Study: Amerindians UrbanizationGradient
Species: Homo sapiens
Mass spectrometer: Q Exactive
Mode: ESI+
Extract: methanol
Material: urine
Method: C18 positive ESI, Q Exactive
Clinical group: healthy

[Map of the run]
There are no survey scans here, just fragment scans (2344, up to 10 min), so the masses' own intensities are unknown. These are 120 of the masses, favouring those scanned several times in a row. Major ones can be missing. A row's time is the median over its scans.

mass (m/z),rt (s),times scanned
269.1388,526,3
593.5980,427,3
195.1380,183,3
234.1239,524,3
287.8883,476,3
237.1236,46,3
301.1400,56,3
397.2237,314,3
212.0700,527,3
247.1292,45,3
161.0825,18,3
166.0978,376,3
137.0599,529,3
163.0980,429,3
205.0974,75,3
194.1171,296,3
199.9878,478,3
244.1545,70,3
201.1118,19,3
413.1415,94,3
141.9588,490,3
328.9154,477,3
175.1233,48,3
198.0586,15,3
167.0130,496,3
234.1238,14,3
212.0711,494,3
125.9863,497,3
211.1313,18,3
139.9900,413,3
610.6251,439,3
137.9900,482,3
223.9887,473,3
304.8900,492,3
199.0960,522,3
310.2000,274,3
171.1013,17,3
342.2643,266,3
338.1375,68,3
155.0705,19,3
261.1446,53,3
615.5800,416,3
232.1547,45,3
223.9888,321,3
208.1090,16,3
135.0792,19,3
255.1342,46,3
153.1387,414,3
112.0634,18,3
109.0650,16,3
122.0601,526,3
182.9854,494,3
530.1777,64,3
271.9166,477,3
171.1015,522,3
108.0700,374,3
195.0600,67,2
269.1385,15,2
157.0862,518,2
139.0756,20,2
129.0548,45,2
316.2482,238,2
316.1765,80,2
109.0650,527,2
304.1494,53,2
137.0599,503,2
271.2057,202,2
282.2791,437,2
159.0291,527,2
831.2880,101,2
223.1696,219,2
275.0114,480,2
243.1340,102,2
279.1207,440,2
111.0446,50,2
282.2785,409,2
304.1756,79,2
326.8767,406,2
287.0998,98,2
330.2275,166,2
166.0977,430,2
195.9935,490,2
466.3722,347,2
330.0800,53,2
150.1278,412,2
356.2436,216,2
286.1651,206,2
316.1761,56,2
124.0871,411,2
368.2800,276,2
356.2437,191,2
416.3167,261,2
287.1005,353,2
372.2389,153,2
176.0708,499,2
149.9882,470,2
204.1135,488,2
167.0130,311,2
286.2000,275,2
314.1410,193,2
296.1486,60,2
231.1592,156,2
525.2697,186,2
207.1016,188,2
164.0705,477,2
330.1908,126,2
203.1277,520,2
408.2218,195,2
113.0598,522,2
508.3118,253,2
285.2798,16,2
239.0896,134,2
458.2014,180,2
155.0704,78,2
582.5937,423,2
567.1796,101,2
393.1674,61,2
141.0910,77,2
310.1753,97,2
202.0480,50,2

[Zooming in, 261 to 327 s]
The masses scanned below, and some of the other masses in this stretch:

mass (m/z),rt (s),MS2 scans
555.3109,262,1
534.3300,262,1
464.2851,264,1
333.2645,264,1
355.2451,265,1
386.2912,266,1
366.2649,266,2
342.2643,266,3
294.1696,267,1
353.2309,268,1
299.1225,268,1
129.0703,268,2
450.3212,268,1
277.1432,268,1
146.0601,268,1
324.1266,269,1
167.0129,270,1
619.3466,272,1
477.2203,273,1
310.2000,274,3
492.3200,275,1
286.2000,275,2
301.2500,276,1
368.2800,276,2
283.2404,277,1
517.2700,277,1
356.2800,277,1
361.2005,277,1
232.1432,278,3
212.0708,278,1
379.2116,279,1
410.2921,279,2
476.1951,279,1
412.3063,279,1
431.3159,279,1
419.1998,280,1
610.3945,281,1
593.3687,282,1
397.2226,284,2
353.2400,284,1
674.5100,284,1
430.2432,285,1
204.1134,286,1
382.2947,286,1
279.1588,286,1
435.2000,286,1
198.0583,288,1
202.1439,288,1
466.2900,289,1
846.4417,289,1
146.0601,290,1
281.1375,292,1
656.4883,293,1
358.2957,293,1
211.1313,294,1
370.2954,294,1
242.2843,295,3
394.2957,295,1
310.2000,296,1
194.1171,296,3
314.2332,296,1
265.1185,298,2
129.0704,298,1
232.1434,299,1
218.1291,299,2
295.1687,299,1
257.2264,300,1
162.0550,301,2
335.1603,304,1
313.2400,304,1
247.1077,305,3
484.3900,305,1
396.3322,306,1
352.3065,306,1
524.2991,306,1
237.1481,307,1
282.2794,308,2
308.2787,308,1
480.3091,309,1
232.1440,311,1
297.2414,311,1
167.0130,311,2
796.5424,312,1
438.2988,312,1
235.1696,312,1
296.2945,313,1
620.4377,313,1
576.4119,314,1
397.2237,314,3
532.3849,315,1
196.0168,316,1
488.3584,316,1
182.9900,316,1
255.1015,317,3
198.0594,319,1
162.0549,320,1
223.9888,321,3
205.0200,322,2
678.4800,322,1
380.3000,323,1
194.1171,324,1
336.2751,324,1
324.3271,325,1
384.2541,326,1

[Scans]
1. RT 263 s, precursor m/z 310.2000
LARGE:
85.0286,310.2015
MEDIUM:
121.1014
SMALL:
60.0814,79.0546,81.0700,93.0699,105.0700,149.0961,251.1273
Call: Level 3: CAR 10:3 | C17H27NO4 | [M+H]+. The chain is known only by its carbons and double bonds.
Peak formulas, by exact mass: 310.2015 = C17H28NO4+ precursor; 251.1273 = C14H19O4+; 149.0961 = C10H13O+; 121.1014 = C9H13+; 105.0700 = C8H9+; 93.0699 = C7H9+; 85.0286 = C4H5O2+; 81.0700 = C6H9+; 79.0546 = C6H7+; 60.0814 = C3H10N+

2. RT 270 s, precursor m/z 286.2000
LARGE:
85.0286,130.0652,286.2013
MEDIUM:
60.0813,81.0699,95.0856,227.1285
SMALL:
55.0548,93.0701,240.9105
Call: [M+H]+ of CAR 8:1, C15H27NO4 (rule-based lipid annotation).
Peak formulas, by exact mass: 286.2013 = C15H28NO4+ precursor; 227.1285 = C12H19O4+; 130.0652 = C9H8N+; 95.0856 = C7H11+; 93.0701 = C7H9+; 85.0286 = C4H5O2+; 81.0699 = C6H9+; 60.0813 = C3H10N+; 55.0548 = C4H7+

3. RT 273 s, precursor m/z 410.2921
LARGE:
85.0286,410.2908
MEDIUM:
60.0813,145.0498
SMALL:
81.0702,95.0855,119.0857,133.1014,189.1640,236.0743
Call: Level 3: CAR 16:3;O | C23H39NO5 | [M+H]+. The places of the oxygens and of any double bond are not determined.
Peak formulas, by exact mass: 410.2908 = C23H40NO5+ precursor; 189.1640 = C14H21+; 145.0498 = C6H9O4+; 133.1014 = C10H13+; 119.0857 = C9H11+; 95.0855 = C7H11+; 85.0286 = C4H5O2+; 81.0702 = C6H9+; 60.0813 = C3H10N+

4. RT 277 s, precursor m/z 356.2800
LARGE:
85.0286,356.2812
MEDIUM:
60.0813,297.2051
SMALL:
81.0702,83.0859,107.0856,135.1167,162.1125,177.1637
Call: [M+H]+ of CAR 13:1, C20H37NO4 (rule-based lipid annotation).
Peak formulas, by exact mass: 356.2812 = C20H38NO4+ precursor; 297.2051 = C17H29O4+; 177.1637 = C13H21+; 162.1125 = C7H16NO3+; 135.1167 = C10H15+; 107.0856 = C8H11+; 85.0286 = C4H5O2+; 83.0859 = C6H11+; 81.0702 = C6H9+; 60.0813 = C3H10N+

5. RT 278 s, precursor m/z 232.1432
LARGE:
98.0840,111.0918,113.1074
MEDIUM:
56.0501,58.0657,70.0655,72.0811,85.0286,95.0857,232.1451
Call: Formula C13H17N3O, ion [M+H]+. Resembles Aminopyrine (Cc1c(N(C)C)c(=O)n(-c2ccccc2)n1C) but not peak for peak; possibly an isomer.
Peak formulas, by exact mass: 232.1451 = C13H18N3O+ precursor; 113.1074 = C6H13N2+; 111.0918 = C6H11N2+; 72.0811 = C4H10N+; 70.0655 = C4H8N+; 58.0657 = C3H8N+; 56.0501 = C3H6N+

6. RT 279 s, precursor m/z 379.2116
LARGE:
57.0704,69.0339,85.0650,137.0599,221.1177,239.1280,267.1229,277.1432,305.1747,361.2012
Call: Ion formula C21H31O6+; adduct and structure open.
Peak formulas, by exact mass: 361.2012 = C21H29O5+; 305.1747 = C18H25O4+; 277.1432 = C16H21O4+; 267.1229 = C14H19O5+; 239.1280 = C13H19O4+; 221.1177 = C13H17O3+; 137.0599 = C8H9O2+; 85.0650 = C5H9O+; 69.0339 = C4H5O+; 57.0704 = C4H9+

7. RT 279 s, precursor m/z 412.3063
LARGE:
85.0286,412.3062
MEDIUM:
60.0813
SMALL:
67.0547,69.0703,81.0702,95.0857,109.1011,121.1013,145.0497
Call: [M+H]+ of CAR 16:2;O, C23H41NO5 (rule-based lipid annotation). Only the carbons, unsaturation and extra oxygens of the chain are known.
Peak formulas, by exact mass: 412.3062 = C23H42NO5+ precursor; 145.0497 = C6H9O4+; 121.1013 = C9H13+; 109.1011 = C8H13+; 95.0857 = C7H11+; 85.0286 = C4H5O2+; 81.0702 = C6H9+; 69.0703 = C5H9+; 67.0547 = C5H7+; 60.0813 = C3H10N+

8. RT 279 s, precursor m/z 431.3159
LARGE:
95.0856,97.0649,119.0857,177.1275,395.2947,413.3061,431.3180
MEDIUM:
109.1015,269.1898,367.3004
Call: Level 3: C27H42O4 | [M+H]+ | CC(CCCC(C)C1CCC2C3C(O)CC4=CC(=O)CCC4(C)C3CCC12C)C(=O)O or isomer The isomer CC(CCCC(C)C1CCC2C3C(O)C=C4CC(=O)CCC4(C)C3CCC12C)C(=O)O fits about as well.
Peak formulas, by exact mass: 431.3180 = C27H43O4+ precursor; 413.3061 = C27H41O3+; 395.2947 = C27H39O2+; 367.3004 = C26H39O+; 269.1898 = C19H25O+; 177.1275 = C12H17O+; 119.0857 = C9H11+; 109.1015 = C8H13+; 97.0649 = C6H9O+; 95.0856 = C7H11+

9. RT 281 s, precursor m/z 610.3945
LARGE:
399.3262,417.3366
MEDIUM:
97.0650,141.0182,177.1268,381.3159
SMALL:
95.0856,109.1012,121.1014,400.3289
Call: Ion C33H56NO9+, likely [M+NH4]+ of C33H52O9; structure open.
Peak formulas, by exact mass: 417.3366 = C27H45O3+; 399.3262 = C27H43O2+; 381.3159 = C27H41O+; 177.1268 = C12H17O+; 141.0182 = C6H5O4+; 121.1014 = C9H13+; 109.1012 = C8H13+; 97.0650 = C6H9O+; 95.0856 = C7H11+

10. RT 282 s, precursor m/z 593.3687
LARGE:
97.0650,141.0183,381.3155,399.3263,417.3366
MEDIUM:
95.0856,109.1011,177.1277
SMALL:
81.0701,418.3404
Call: Elutes with scan 9, and the two masses fit one molecule, C33H52O9, as [M+NH4]+ there and [M+H]+ here. That would make the ion C33H53O9+.
Peak formulas, by exact mass: 417.3366 = C27H45O3+; 399.3263 = C27H43O2+; 381.3155 = C27H41O+; 177.1277 = C12H17O+; 141.0183 = C6H5O4+; 109.1011 = C8H13+; 97.0650 = C6H9O+; 95.0856 = C7H11+; 81.0701 = C6H9+

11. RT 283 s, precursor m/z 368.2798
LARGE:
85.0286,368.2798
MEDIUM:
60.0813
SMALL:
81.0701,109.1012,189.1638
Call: Level 3: CAR 14:2 | C21H37NO4 | [M+H]+. The chain is known only by its carbons and double bonds.
Peak formulas, by exact mass: 368.2798 = C21H38NO4+ precursor; 189.1638 = C14H21+; 109.1012 = C8H13+; 85.0286 = C4H5O2+; 81.0701 = C6H9+; 60.0813 = C3H10N+

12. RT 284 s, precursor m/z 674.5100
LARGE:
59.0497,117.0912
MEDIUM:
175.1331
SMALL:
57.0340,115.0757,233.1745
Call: C33H68O12, seen as [M+NH4]+; assigned to PPG (11), CC(O)COC(C)COC(C)COC(C)COC(C)COC(C)COC(C)COC(C)COC(C)COC(C)COC(C)CO.
Chance of each structure for C33H68O12 [M+NH4]+: PPG (11), CC(O)COC(C)COC(C)COC(C)COC(C)COC(C)COC(C)COC(C)COC(C)COC(C)COC(C)CO (94%); none of these (6%)
Peak formulas, by exact mass: 233.1745 = C12H25O4+; 175.1331 = C9H19O3+; 117.0912 = C6H13O2+; 115.0757 = C6H11O2+; 59.0497 = C3H7O+; 57.0340 = C3H5O+

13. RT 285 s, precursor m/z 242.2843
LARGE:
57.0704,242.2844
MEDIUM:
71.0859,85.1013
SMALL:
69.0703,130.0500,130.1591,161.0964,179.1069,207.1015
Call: Ion formula C16H36N+; adduct and structure open. Likely class: Organonitrogen compounds.
Peak formulas, by exact mass: 242.2844 = C16H36N+ precursor; 130.1591 = C8H20N+; 85.1013 = C6H13+; 71.0859 = C5H11+; 69.0703 = C5H9+; 57.0704 = C4H9+

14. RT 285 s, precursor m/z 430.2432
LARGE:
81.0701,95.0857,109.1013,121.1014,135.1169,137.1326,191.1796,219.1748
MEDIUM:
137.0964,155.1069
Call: Ion C21H36NO8+, likely [M+NH4]+ of C21H32O8; structure open.
Peak formulas, by exact mass: 219.1748 = C15H23O+; 191.1796 = C14H23+; 155.1069 = C9H15O2+; 137.1326 = C10H17+; 137.0964 = C9H13O+; 135.1169 = C10H15+; 121.1014 = C9H13+; 109.1013 = C8H13+; 95.0857 = C7H11+; 81.0701 = C6H9+

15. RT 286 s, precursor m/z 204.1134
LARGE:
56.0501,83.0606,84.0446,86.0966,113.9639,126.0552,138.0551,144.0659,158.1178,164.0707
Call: [M+H]+ of C11H13N3O; a weak lead is 4-Aminoantipyrine, Cc1c(N)c(=O)n(-c2ccccc2)n1C or something close to it.

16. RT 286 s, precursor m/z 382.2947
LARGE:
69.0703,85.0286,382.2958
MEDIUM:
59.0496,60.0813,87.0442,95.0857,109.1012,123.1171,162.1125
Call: Ion formula probably C22H40NO4+.
Peak formulas, by exact mass: 382.2958 = C22H40NO4+ precursor; 162.1125 = C7H16NO3+; 123.1171 = C9H15+; 109.1012 = C8H13+; 95.0857 = C7H11+; 87.0442 = C4H7O2+; 85.0286 = C4H5O2+; 69.0703 = C5H9+; 60.0813 = C3H10N+; 59.0496 = C3H7O+

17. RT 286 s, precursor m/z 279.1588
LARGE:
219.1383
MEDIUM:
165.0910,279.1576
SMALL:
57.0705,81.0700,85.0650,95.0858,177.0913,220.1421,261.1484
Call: Ion formula C16H23O4+; adduct and structure open.
Peak formulas, by exact mass: 279.1576 = C16H23O4+ precursor; 261.1484 = C16H21O3+; 219.1383 = C14H19O2+; 177.0913 = C11H13O2+; 165.0910 = C10H13O2+; 95.0858 = C7H11+; 85.0650 = C5H9O+; 81.0700 = C6H9+; 57.0705 = C4H9+

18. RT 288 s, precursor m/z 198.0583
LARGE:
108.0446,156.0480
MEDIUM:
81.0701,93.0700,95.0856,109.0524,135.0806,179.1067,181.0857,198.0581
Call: Ion formula probably C9H12NO2S+.
Peak formulas, by exact mass: 198.0581 = C9H12NO2S+ precursor; 156.0480 = C7H10NOS+; 135.0806 = C9H11O+; 109.0524 = C6H7NO+•; 108.0446 = C6H6NO+; 95.0856 = C7H11+; 93.0700 = C7H9+; 81.0701 = C6H9+

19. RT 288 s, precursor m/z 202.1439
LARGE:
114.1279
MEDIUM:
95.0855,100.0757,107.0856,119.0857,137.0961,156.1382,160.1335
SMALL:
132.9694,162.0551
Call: Ion C10H20NO3+, likely [M+H]+ of C10H19NO3; structure open.
Chance of each structure for C10H19NO3 [M+H]+: N-Acetylaminooctanoic acid, CCCCCCC(NC(C)=O)C(=O)O (44%); none of these (56%)
Peak formulas, by exact mass: 160.1335 = C8H18NO2+; 156.1382 = C9H18NO+; 137.0961 = C9H13O+; 119.0857 = C9H11+; 114.1279 = C7H16N+; 107.0856 = C8H11+; 100.0757 = C5H10NO+; 95.0855 = C7H11+

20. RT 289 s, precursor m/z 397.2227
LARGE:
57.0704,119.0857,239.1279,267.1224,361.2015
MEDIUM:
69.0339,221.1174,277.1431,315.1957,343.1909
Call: Ion formula C21H33O7+; adduct and structure open.
Peak formulas, by exact mass: 361.2015 = C21H29O5+; 343.1909 = C21H27O4+; 315.1957 = C20H27O3+; 277.1431 = C16H21O4+; 267.1224 = C14H19O5+; 239.1279 = C13H19O4+; 221.1174 = C13H17O3+; 119.0857 = C9H11+; 69.0339 = C4H5O+; 57.0704 = C4H9+

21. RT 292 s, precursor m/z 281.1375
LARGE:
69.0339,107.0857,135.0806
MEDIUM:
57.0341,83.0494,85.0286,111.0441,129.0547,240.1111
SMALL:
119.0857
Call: Ion formula C15H21O5+; adduct and structure open.
Chance of each structure for C15H22O6 [M+H-H2O]+: Cc1ccc(C2OC(CO)C(O)C(C(O)CO)O2)cc1C (27%); Cc1ccc(C2OCC(O)C(C(O)C(O)CO)O2)cc1C (9%); Cc1ccc(C2OCC(O)C(C(O)C(O)CO)O2)c(C)c1 (7%); none of these (57%)
Peak formulas, by exact mass: 135.0806 = C9H11O+; 129.0547 = C6H9O3+; 119.0857 = C9H11+; 111.0441 = C6H7O2+; 107.0857 = C8H11+; 85.0286 = C4H5O2+; 83.0494 = C5H7O+; 69.0339 = C4H5O+; 57.0341 = C3H5O+

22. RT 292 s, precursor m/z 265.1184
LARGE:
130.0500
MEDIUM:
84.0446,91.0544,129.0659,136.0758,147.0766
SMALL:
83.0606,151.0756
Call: C13H16N2O4, seen as [M+H]+. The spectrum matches Phenylacetylglutamine, NC(=O)CCC(NC(=O)Cc1ccccc1)C(=O)O (MSI level 2).
Peak formulas, by exact mass: 147.0766 = C5H11N2O3+ (*NC(CCC(N)=O)C(=O)O); 136.0758 = C8H10NO+ (*NC(=O)Cc1ccccc1); 130.0500 = C5H8NO3+ (*C(CCC(N)=O)C(=O)O); 129.0659 = C5H9N2O2+; 91.0544 = C7H7+ benzyl/tropylium; 84.0446 = C4H6NO+; 83.0606 = C4H7N2+

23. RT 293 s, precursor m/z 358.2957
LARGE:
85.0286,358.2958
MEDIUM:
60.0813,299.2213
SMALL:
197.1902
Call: CAR 13:0, C20H39NO4, [M+H]+; acylcarnitine by its class-specific fragments. Branching and the place of the chain on the backbone are not determined.
Peak formulas, by exact mass: 358.2958 = C20H40NO4+ precursor; 299.2213 = C17H31O4+; 197.1902 = C13H25O+; 85.0286 = C4H5O2+; 60.0813 = C3H10N+

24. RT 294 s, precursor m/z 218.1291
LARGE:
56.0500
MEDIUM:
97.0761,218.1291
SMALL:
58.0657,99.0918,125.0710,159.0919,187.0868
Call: Level 2: Noramidopyrine | C12H15N3O | [M+H]+ | n1(-c2ccccc2)c(=O)c(NC)c(C)n1C.
Peak formulas, by exact mass: 218.1291 = C12H16N3O+ precursor; 159.0919 = C10H11N2+; 97.0761 = C5H9N2+; 58.0657 = C3H8N+; 56.0500 = C3H6N+

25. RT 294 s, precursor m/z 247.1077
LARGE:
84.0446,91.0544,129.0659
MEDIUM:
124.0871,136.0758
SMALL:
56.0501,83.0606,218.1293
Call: [M+H]+, C13H14N2O3, O=C1CCC(NC(=O)Cc2ccccc2)C(=O)N1, Antineoplaston A10 [level 2].
Peak formulas, by exact mass: 136.0758 = C8H10NO+ (*NC(=O)Cc1ccccc1); 129.0659 = C5H9N2O2+ (*NC1CCC(=O)NC1=O); 91.0544 = C7H7+ benzyl/tropylium; 84.0446 = C4H6NO+; 83.0606 = C4H7N2+; 56.0501 = C3H6N+

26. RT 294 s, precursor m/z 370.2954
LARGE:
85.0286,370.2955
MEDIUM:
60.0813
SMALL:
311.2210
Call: Level 3: CAR 14:1 | C21H39NO4 | [M+H]+.
Peak formulas, by exact mass: 370.2955 = C21H40NO4+ precursor; 311.2210 = C18H31O4+; 85.0286 = C4H5O2+; 60.0813 = C3H10N+

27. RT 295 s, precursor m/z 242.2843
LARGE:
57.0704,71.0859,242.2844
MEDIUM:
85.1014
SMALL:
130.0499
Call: Ion formula C16H36N+; adduct and structure open.
Peak formulas, by exact mass: 242.2844 = C16H36N+ precursor; 85.1014 = C6H13+; 71.0859 = C5H11+; 57.0704 = C4H9+

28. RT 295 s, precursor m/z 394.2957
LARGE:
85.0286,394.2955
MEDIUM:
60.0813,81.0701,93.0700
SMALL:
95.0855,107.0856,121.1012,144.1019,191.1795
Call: Ion formula C23H40NO4+; adduct and structure open.
Peak formulas, by exact mass: 394.2955 = C23H40NO4+ precursor; 191.1795 = C14H23+; 144.1019 = C7H14NO2+; 121.1012 = C9H13+; 107.0856 = C8H11+; 95.0855 = C7H11+; 93.0700 = C7H9+; 85.0286 = C4H5O2+; 81.0701 = C6H9+; 60.0813 = C3H10N+

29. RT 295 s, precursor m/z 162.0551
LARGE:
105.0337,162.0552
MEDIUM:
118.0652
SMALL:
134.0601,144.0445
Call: Ion formula C9H8NO2+; adduct and structure open.
Peak formulas, by exact mass: 162.0552 = C9H8NO2+ precursor; 144.0445 = C9H6NO+; 134.0601 = C8H8NO+; 118.0652 = C8H8N+; 105.0337 = C7H5O+

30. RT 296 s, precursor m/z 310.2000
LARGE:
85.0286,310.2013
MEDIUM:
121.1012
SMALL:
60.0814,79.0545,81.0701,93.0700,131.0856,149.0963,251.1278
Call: acylcarnitine; CAR 10:3; C17H27NO4; [M+H]+. Double-bond position and branching are not determined.
Peak formulas, by exact mass: 310.2013 = C17H28NO4+ precursor; 251.1278 = C14H19O4+; 149.0963 = C10H13O+; 131.0856 = C10H11+; 121.1012 = C9H13+; 93.0700 = C7H9+; 85.0286 = C4H5O2+; 81.0701 = C6H9+; 79.0545 = C6H7+; 60.0814 = C3H10N+

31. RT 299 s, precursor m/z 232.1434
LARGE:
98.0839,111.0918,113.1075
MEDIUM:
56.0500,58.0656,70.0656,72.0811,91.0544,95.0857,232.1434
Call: Tentative: Aminopyrine (C13H17N3O, [M+H]+), Cc1c(N(C)C)c(=O)n(-c2ccccc2)n1C, or a close isomer.
Peak formulas, by exact mass: 232.1434 = C13H18N3O+ precursor; 113.1075 = C6H13N2+; 111.0918 = C6H11N2+; 72.0811 = C4H10N+; 70.0656 = C4H8N+; 58.0656 = C3H8N+; 56.0500 = C3H6N+

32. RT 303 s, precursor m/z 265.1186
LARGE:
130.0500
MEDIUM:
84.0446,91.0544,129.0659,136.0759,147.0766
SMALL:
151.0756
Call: [M+H]+, C13H16N2O4, NC(=O)CCC(NC(=O)Cc1ccccc1)C(=O)O, Phenylacetylglutamine [level 2].
Peak formulas, by exact mass: 147.0766 = C5H11N2O3+ (*NC(CCC(N)=O)C(=O)O); 136.0759 = C8H10NO+ (*NC(=O)Cc1ccccc1); 130.0500 = C5H8NO3+ (*C(CCC(N)=O)C(=O)O); 129.0659 = C5H9N2O2+; 91.0544 = C7H7+ benzyl/tropylium; 84.0446 = C4H6NO+

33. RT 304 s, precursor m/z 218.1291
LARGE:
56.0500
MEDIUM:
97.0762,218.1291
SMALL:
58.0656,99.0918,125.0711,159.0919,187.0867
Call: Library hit: Noramidopyrine; C12H15N3O; [M+H]+; CNc1c(C)n(C)n(-c2ccccc2)c1=O.
Peak formulas, by exact mass: 218.1291 = C12H16N3O+ precursor; 159.0919 = C10H11N2+; 97.0762 = C5H9N2+; 58.0656 = C3H8N+; 56.0500 = C3H6N+

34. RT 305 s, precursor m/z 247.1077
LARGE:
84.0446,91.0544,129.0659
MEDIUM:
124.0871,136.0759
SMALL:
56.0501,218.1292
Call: [M+H]+, C13H14N2O3, C1CC(NC(=O)Cc2ccccc2)C(=O)NC1=O, Antineoplaston A10 [level 2].
Peak formulas, by exact mass: 136.0759 = C8H10NO+ (*NC(=O)Cc1ccccc1); 129.0659 = C5H9N2O2+ (*NC1CCC(=O)NC1=O); 91.0544 = C7H7+ benzyl/tropylium; 84.0446 = C4H6NO+; 56.0501 = C3H6N+

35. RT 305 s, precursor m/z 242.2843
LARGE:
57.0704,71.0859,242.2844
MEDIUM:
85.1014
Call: Ion formula C16H36N+; adduct and structure open.
Peak formulas, by exact mass: 242.2844 = C16H36N+ precursor; 85.1014 = C6H13+; 71.0859 = C5H11+; 57.0704 = C4H9+

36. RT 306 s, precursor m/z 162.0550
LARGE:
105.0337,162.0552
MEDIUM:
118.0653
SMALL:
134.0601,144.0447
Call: Ion formula C9H8NO2+; adduct and structure open.
Peak formulas, by exact mass: 162.0552 = C9H8NO2+ precursor; 144.0447 = C9H6NO+; 134.0601 = C8H8NO+; 118.0653 = C8H8N+; 105.0337 = C7H5O+

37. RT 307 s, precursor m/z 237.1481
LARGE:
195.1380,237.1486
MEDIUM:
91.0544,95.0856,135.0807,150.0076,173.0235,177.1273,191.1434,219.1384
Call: Ion formula C14H21O3+; adduct and structure open.
Peak formulas, by exact mass: 237.1486 = C14H21O3+ precursor; 219.1384 = C14H19O2+; 195.1380 = C12H19O2+; 191.1434 = C13H19O+; 177.1273 = C12H17O+; 135.0807 = C9H11O+; 95.0856 = C7H11+; 91.0544 = C7H7+

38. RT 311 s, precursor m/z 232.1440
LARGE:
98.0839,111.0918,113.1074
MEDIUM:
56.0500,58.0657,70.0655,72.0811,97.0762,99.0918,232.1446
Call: [M+H]+ of C13H17N3O. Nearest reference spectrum Aminopyrine, Cc1c(N(C)C)c(=O)n(-c2ccccc2)n1C; the fit is partial, so an isomer is as likely.
Peak formulas, by exact mass: 232.1446 = C13H18N3O+ precursor; 113.1074 = C6H13N2+; 111.0918 = C6H11N2+; 99.0918 = C5H11N2+; 97.0762 = C5H9N2+; 72.0811 = C4H10N+; 70.0655 = C4H8N+; 58.0657 = C3H8N+; 56.0500 = C3H6N+

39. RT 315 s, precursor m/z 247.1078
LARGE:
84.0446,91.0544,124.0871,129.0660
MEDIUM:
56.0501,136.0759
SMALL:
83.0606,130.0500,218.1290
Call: C13H14N2O3, seen as [M+H]+. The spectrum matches Antineoplaston A10, O=C1CCC(NC(=O)Cc2ccccc2)C(=O)N1 (MSI level 2).
Peak formulas, by exact mass: 136.0759 = C8H10NO+ (*NC(=O)Cc1ccccc1); 129.0660 = C5H9N2O2+ (*NC1CCC(=O)NC1=O); 91.0544 = C7H7+ benzyl/tropylium; 84.0446 = C4H6NO+; 83.0606 = C4H7N2+; 56.0501 = C3H6N+

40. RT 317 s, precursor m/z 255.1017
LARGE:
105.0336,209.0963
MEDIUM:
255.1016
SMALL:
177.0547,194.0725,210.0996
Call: [M+H]+, C16H14O3, CC(C(=O)O)c1cccc(C(=O)c2ccccc2)c1, Ketoprofen [level 2].
Peak formulas, by exact mass: 255.1016 = C16H15O3+ precursor; 209.0963 = C15H13O+; 177.0547 = C10H9O3+ (*C(=O)c1cccc(C(C)C(=O)O)c1); 105.0336 = C7H5O+ benzoyl

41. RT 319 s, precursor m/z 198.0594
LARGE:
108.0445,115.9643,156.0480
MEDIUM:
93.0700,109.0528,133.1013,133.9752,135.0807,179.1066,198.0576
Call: Ion formula probably C9H12NO2S+. The call may need more than this one scan.
Peak formulas, by exact mass: 198.0576 = C9H12NO2S+ precursor; 156.0480 = C7H10NOS+; 135.0807 = C9H11O+; 109.0528 = C6H7NO+•; 108.0445 = C6H6NO+; 93.0700 = C7H9+

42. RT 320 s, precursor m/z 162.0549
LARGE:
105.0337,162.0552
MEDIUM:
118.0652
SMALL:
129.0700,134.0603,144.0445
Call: Ion formula C9H8NO2+; adduct and structure open.
Peak formulas, by exact mass: 162.0552 = C9H8NO2+ precursor; 144.0445 = C9H6NO+; 134.0603 = C8H8NO+; 118.0652 = C8H8N+; 105.0337 = C7H5O+

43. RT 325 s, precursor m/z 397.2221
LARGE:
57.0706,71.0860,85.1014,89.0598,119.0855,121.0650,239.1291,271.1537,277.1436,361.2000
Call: Formula C21H32O7 ([M+H]+), rings plus double bonds: 6. No structure assigned.
Peak formulas, by exact mass: 361.2000 = C21H29O5+; 277.1436 = C16H21O4+; 271.1537 = C14H23O5+; 239.1291 = C13H19O4+; 121.0650 = C8H9O+; 119.0855 = C9H11+; 89.0598 = C4H9O2+; 85.1014 = C6H13+; 71.0860 = C5H11+; 57.0706 = C4H9+

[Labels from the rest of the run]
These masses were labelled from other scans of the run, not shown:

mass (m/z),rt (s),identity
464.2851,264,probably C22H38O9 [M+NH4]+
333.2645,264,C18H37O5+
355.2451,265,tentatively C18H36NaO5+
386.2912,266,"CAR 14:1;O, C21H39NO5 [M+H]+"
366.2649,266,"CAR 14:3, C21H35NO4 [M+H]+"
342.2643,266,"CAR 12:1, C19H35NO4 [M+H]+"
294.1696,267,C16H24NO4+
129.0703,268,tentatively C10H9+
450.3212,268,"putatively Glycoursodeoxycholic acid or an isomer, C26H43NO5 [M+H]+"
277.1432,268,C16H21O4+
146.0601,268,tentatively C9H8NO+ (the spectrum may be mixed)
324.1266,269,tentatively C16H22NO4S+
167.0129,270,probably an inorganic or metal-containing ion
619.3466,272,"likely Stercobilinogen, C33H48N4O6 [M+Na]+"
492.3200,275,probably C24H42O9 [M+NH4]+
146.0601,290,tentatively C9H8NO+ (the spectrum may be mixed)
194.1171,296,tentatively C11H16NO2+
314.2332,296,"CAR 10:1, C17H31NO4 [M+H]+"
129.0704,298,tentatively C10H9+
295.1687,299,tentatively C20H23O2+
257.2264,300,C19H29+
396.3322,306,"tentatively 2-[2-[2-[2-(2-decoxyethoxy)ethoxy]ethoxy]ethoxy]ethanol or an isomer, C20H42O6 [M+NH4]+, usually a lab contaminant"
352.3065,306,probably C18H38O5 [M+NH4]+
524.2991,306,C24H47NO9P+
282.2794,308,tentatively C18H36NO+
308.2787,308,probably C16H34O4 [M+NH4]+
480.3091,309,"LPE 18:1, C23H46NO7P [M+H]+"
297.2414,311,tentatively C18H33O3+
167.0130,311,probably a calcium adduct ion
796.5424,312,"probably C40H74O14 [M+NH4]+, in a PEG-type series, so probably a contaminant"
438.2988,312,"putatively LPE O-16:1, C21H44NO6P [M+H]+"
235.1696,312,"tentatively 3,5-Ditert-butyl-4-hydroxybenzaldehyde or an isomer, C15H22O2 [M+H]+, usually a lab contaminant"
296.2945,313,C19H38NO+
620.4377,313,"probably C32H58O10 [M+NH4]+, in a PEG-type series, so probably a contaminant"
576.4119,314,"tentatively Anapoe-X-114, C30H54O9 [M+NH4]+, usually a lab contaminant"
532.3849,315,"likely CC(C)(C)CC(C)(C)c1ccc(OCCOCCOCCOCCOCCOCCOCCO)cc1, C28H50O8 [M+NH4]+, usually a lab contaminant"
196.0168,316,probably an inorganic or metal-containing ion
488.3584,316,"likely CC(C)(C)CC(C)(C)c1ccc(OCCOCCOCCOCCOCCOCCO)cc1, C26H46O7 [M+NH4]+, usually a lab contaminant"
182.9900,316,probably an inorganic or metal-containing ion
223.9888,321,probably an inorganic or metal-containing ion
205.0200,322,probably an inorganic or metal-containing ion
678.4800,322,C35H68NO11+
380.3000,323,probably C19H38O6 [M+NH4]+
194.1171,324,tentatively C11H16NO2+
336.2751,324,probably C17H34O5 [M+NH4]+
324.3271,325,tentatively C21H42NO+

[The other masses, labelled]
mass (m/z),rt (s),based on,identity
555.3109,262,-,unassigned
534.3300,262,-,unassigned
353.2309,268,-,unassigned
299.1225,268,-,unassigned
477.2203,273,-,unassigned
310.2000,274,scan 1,"CAR 10:3, C17H27NO4 [M+H]+"
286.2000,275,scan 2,"CAR 8:1, C15H27NO4 [M+H]+"
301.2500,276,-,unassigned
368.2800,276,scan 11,"CAR 14:2, C21H37NO4 [M+H]+"
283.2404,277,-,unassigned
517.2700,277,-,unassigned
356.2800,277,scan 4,"CAR 13:1, C20H37NO4 [M+H]+"
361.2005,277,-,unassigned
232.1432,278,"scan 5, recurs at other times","tentatively Aminopyrine or an isomer, C13H17N3O [M+H]+ (perhaps background, or a peak's tail)"
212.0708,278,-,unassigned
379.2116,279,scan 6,C21H31O6+
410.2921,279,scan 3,"CAR 16:3;O, C23H39NO5 [M+H]+"
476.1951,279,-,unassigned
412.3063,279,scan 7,"CAR 16:2;O, C23H41NO5 [M+H]+"
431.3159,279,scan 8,"tentatively CC(CCCC(C)C1CCC2C3C(O)CC4=CC(=O)CCC4(C)C3CCC12C)C(=O)O or an isomer, C27H42O4 [M+H]+"
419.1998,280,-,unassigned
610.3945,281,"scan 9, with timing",probably [M+NH4]+ of the molecule that gives 593.3687 (C33H52O9)
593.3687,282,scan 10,probably C33H52O9 [M+H]+
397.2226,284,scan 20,C21H33O7+
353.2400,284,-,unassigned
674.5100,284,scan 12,"PPG (11), C33H68O12 [M+NH4]+, usually a lab contaminant"
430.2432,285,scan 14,probably C21H32O8 [M+NH4]+
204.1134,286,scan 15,"tentatively 4-Aminoantipyrine or an isomer, C11H13N3O [M+H]+"
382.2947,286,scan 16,tentatively C22H40NO4+
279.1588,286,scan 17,C16H23O4+
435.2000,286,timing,probably [M+Na]+ of the molecule that gives 430.2432 (C21H32O8)
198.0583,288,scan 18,tentatively C9H12NO2S+
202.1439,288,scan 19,probably C10H19NO3 [M+H]+
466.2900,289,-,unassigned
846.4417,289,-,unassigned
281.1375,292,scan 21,C15H21O5+
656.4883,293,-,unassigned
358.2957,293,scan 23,"CAR 13:0, C20H39NO4 [M+H]+"
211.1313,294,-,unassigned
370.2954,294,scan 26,"CAR 14:1, C21H39NO4 [M+H]+"
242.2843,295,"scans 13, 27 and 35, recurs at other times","C16H36N+ (perhaps background, or a peak's tail)"
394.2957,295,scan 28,C23H40NO4+
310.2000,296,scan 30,"CAR 10:3, C17H27NO4 [M+H]+"
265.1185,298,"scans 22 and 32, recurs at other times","putatively Phenylacetylglutamine, C13H16N2O4 [M+H]+ (perhaps background, or a peak's tail)"
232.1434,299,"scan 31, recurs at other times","tentatively Aminopyrine or an isomer, C13H17N3O [M+H]+ (perhaps background, or a peak's tail)"
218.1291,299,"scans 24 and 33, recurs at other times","putatively Noramidopyrine, C12H15N3O [M+H]+ (perhaps background, or a peak's tail)"
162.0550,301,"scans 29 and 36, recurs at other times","C9H8NO2+ (perhaps background, or a peak's tail)"
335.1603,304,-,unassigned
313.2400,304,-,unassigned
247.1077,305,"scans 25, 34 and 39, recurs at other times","putatively Antineoplaston A10, C13H14N2O3 [M+H]+ (perhaps background, or a peak's tail)"
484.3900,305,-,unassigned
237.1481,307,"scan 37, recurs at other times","C14H21O3+ (perhaps background, or a peak's tail)"
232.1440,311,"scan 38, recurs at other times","tentatively Aminopyrine or an isomer, C13H17N3O [M+H]+ (perhaps background, or a peak's tail)"
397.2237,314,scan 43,probably C21H32O7 [M+H]+
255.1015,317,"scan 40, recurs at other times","putatively Ketoprofen, C16H14O3 [M+H]+ (perhaps background, or a peak's tail)"
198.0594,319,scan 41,tentatively C9H12NO2S+
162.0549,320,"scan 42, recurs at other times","C9H8NO2+ (perhaps background, or a peak's tail)"
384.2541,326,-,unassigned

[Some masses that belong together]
- At 282 s, 2 masses probably come from one molecule, C33H52O9: 593.3687 [M+H]+ and 610.3945 [M+NH4]+.
- At 285 s, 2 masses probably come from one molecule, C21H32O8: 430.2432 [M+NH4]+ and 435.2000 [M+Na]+.